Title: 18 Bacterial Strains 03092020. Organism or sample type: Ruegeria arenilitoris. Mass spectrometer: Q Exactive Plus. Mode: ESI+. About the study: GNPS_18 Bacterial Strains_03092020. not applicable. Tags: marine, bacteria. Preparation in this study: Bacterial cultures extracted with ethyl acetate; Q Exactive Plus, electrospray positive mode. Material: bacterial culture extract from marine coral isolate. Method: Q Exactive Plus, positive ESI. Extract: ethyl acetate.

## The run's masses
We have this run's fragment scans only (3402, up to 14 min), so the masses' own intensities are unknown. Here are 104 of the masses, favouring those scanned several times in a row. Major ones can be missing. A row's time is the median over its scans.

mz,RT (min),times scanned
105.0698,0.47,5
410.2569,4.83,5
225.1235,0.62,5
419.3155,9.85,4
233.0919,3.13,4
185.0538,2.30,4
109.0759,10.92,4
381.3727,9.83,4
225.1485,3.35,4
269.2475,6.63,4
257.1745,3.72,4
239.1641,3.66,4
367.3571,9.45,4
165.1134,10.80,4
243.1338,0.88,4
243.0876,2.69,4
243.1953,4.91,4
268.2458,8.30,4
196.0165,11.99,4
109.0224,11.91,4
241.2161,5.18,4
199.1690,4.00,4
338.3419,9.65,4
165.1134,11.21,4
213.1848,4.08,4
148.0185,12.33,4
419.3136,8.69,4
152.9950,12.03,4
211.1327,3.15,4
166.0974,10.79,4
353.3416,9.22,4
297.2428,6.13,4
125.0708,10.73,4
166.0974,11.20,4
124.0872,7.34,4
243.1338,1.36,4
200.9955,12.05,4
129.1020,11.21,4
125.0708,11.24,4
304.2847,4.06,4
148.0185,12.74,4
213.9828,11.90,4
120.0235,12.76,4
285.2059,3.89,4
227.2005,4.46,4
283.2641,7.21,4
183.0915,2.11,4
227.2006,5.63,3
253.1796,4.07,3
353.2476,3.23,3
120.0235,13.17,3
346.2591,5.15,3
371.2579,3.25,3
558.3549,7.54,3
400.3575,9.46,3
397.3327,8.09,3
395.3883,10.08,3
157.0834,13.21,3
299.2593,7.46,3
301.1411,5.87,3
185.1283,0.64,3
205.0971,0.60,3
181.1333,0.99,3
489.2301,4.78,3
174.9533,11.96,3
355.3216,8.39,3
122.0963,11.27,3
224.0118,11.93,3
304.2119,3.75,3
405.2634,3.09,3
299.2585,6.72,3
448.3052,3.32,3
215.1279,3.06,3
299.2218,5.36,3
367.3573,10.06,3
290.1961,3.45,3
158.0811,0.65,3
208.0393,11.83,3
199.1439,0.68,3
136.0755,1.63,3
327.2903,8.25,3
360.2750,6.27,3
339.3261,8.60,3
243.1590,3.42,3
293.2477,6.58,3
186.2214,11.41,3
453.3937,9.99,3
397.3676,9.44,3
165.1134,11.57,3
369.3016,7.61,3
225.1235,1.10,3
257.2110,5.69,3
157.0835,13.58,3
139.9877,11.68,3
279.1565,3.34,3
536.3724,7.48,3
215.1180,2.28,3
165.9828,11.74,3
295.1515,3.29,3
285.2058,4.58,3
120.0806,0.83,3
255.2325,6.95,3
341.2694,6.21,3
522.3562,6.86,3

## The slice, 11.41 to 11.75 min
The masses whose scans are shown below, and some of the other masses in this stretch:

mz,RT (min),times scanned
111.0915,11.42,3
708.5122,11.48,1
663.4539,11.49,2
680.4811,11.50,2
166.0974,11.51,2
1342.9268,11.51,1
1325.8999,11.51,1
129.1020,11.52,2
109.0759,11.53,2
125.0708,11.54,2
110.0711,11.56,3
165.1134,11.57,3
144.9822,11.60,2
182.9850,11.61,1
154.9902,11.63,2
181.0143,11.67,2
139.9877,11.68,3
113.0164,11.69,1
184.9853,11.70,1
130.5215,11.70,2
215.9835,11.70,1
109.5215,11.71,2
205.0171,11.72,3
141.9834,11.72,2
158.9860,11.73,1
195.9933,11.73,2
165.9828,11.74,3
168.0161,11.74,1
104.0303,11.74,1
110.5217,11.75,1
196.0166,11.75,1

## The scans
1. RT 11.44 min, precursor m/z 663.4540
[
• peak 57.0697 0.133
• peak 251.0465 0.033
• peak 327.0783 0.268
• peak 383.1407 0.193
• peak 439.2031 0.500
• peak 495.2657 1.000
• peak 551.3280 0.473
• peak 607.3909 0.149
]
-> Precursor loses C4H8 to 607.3909. Ranked ion formulas (unconfirmed): C42H64O4P+ 0.54. If right, neutral C42H63O4P, [M+H]+. If C42H64O4P+: assigned ions: 607.3909 C38H56O4P+, 551.3280 C34H48O4P+, 495.2657 C30H40O4P+, 439.2031 C26H32O4P+, 383.1407 C22H24O4P+, 327.0783 C18H16O4P+, 57.0697 C4H9+. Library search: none.

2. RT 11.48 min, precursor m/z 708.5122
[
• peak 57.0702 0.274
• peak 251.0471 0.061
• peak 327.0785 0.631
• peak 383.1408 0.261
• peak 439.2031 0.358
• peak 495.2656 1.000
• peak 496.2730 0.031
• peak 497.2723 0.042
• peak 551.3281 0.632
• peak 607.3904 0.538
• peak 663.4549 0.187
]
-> Precursor loses C2H7N to 663.4549. Fragments with one fitting formula: 57.0702 C4H9+. Formula: undetermined. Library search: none.

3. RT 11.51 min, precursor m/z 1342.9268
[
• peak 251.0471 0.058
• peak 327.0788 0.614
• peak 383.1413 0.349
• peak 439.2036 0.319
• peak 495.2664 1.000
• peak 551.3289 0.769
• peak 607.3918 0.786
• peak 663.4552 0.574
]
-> [2M+NH4]+ of C42H63O4P, probably Tris(2,4-di-tert-butylphenyl)phosphate, CC(C)(C)c1ccc(OP(=O)(Oc2ccc(C(C)(C)C)cc2C(C)(C)C)Oc2ccc(C(C)(C)C)cc2C(C)(C)C)c(C(C)(C)C)c1. Another ion of the same compound would help confirm this.
Peaks:
- 327.0788 C18H16O4P+
- 251.0471 C12H12O4P+

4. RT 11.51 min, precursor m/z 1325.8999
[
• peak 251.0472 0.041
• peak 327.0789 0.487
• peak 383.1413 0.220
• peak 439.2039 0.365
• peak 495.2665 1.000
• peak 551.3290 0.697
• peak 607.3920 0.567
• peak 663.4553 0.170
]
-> Elutes with scan 3, and the two masses fit one molecule, C42H63O4P, as [2M+NH4]+ there and [2M+H]+ here. [2M+H]+ of C42H63O4P, probably Tris(2,4-di-tert-butylphenyl)phosphate, CC(C)(C)c1ccc(OP(=O)(Oc2ccc(C(C)(C)C)cc2C(C)(C)C)Oc2ccc(C(C)(C)C)cc2C(C)(C)C)c(C(C)(C)C)c1. Another ion of the same compound would help confirm this.
Peaks:
- 251.0472 C12H12O4P+

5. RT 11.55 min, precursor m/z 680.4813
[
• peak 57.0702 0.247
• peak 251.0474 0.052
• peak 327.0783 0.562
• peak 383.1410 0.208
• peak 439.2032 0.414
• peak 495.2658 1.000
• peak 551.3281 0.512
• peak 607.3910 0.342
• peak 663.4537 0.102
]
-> Appears at about the same time as scan 3, and together they fit one molecule, C42H63O4P, as [2M+NH4]+ there and [M+NH4]+ here. [M+NH4]+ of C42H63O4P, probably Tris(2,4-di-tert-butylphenyl)phosphate, CC(C)(C)c1ccc(OP(=O)(Oc2ccc(C(C)(C)C)cc2C(C)(C)C)Oc2ccc(C(C)(C)C)cc2C(C)(C)C)c(C(C)(C)C)c1.
Peaks:
- 663.4537 C42H64O4P+
- 607.3910 C38H56O4P+
- 551.3281 C34H48O4P+
- 495.2658 C30H40O4P+
- 439.2032 C26H32O4P+
- 383.1410 C22H24O4P+
- 327.0783 C18H16O4P+
- 251.0474 C12H12O4P+
- 57.0702 C4H9+ from *C(C)(C)C
Chance of each structure for C42H63O4P [M+NH4]+:
- Tris(2,4-di-tert-butylphenyl)phosphate, CC(C)(C)c1ccc(OP(=O)(Oc2ccc(C(C)(C)C)cc2C(C)(C)C)Oc2ccc(C(C)(C)C)cc2C(C)(C)C)c(C(C)(C)C)c1 (0.83)
- none of these (0.17)

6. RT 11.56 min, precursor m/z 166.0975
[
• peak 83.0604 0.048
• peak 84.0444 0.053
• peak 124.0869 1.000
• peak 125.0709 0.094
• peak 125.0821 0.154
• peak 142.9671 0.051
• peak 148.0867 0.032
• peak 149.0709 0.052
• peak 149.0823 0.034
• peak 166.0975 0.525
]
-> Likely formula C8H11N3O ([M+H]+, ion C8H12N3O+).
Peaks:
- 166.0975 precursor
- 149.0709 C8H9N2O+
- 125.0709 C6H9N2O+
- 124.0869 C6H10N3+
- 84.0444 C4H6NO+
- 83.0604 C4H7N2+
Chance of each structure for C8H11N3O [M+H]+:
- N-(2,5-dimethylpyrimidin-4-yl)acetamide, CC(=O)Nc1nc(C)ncc1C (in silico) (0.09)
- CC(=O)Nc1cnc(C)nc1C (in silico) (0.04)
- CC(=O)Nc1nc(C)cnc1C (in silico) (0.04)
- none of these (0.83)

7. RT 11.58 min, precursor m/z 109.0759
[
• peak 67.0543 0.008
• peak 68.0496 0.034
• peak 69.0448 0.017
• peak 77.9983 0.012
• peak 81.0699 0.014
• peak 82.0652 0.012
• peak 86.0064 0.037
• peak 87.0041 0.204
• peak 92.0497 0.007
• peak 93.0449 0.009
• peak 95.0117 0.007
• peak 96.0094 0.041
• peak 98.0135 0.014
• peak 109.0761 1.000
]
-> Likely formula C6H8N2 ([M+H]+, ion C6H9N2+).

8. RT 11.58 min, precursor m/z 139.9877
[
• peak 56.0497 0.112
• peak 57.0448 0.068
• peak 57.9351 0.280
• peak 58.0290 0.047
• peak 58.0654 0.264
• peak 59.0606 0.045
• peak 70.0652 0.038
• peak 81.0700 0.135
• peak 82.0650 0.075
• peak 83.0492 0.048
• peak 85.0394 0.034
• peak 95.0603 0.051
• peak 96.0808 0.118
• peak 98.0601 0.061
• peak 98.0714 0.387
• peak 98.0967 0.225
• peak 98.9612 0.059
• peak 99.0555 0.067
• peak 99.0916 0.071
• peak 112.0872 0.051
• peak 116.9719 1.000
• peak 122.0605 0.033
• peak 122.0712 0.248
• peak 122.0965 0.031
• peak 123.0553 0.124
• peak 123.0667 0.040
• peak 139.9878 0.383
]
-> Likely inorganic or metal-containing ion. A better scan would help confirm this.

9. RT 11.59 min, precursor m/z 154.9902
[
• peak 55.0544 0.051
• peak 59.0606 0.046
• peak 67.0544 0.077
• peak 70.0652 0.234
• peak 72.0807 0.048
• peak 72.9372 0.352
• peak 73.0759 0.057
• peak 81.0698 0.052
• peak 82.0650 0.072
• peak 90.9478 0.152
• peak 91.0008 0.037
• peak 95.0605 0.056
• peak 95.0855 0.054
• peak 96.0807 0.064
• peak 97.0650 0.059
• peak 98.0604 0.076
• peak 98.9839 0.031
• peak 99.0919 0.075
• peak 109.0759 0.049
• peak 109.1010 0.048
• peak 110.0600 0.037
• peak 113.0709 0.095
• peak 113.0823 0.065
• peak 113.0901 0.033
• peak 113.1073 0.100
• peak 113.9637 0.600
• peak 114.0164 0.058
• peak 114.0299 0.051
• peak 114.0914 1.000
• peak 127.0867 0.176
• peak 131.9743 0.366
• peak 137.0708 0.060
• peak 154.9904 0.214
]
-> Reads as iron adduct ion (FeC4H7N2O+). A better scan would help confirm this.

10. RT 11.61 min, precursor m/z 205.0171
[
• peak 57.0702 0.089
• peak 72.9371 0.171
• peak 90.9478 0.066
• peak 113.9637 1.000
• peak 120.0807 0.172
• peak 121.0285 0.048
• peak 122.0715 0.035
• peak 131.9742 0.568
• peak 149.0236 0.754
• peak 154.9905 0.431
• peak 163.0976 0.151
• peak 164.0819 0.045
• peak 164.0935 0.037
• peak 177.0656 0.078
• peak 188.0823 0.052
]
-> Likely inorganic or metal-containing ion. A better scan would help confirm this.

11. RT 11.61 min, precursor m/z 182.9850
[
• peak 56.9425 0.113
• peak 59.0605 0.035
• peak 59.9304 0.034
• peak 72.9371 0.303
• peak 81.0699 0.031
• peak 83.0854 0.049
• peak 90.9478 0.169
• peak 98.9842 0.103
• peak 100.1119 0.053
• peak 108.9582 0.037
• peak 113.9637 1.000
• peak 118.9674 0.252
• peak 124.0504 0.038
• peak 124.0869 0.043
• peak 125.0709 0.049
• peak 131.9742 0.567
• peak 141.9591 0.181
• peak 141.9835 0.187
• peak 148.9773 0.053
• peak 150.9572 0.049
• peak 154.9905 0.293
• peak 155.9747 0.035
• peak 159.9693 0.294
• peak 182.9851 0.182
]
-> Likely inorganic or metal-containing ion.

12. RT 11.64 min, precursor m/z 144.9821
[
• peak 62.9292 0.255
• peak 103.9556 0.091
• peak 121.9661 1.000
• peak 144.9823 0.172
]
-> Likely inorganic or metal-containing ion.

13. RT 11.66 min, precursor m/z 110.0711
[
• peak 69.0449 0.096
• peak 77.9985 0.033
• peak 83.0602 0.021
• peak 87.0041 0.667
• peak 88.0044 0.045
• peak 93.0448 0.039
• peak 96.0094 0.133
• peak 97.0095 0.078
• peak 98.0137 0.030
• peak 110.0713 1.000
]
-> Likely formula C5H7N3 ([M+H]+, ion C5H8N3+).

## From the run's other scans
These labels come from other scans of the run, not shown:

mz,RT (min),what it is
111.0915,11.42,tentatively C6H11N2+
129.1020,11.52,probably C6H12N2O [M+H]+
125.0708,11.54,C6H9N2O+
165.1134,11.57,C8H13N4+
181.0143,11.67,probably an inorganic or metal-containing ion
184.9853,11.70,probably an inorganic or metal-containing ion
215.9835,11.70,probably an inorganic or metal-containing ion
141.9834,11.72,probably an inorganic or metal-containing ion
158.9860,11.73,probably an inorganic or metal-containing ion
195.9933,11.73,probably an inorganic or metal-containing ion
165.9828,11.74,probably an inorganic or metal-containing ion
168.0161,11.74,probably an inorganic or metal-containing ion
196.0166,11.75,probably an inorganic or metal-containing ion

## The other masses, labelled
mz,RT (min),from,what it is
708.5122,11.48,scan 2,unknown
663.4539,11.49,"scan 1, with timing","probably [M+H]+ of the molecule that gives 680.4811 (likely Tris(2,4-di-tert-butylphenyl)phosphate), usually a lab contaminant"
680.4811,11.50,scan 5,"likely Tris(2,4-di-tert-butylphenyl)phosphate, C42H63O4P [M+NH4]+, usually a lab contaminant"
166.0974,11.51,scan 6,probably C8H11N3O [M+H]+
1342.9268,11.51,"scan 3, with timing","probably [2M+NH4]+ of the molecule that gives 680.4811 (likely Tris(2,4-di-tert-butylphenyl)phosphate), usually a lab contaminant"
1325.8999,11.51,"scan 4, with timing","probably [2M+H]+ of the molecule that gives 680.4811 (likely Tris(2,4-di-tert-butylphenyl)phosphate), usually a lab contaminant"
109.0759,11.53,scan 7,probably C6H8N2 [M+H]+
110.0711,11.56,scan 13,probably C5H7N3 [M+H]+
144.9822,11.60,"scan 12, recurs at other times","probably an inorganic or metal-containing ion (perhaps background, or a peak's tail)"
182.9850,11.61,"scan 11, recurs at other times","probably an inorganic or metal-containing ion (perhaps background, or a peak's tail)"
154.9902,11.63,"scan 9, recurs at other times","probably an iron adduct ion (perhaps background, or a peak's tail)"
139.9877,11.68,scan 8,probably an inorganic or metal-containing ion
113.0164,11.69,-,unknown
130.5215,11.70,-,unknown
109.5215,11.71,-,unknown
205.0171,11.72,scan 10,probably an inorganic or metal-containing ion
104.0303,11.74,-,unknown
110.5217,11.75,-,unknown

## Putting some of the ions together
- At 11.50 min, 4 masses probably come from one molecule, likely Tris(2,4-di-tert-butylphenyl)phosphate (C42H63O4P), usually a lab contaminant: 680.4811 [M+NH4]+, 663.4539 [M+H]+, 1325.8999 [2M+H]+ and 1342.9268 [2M+NH4]+.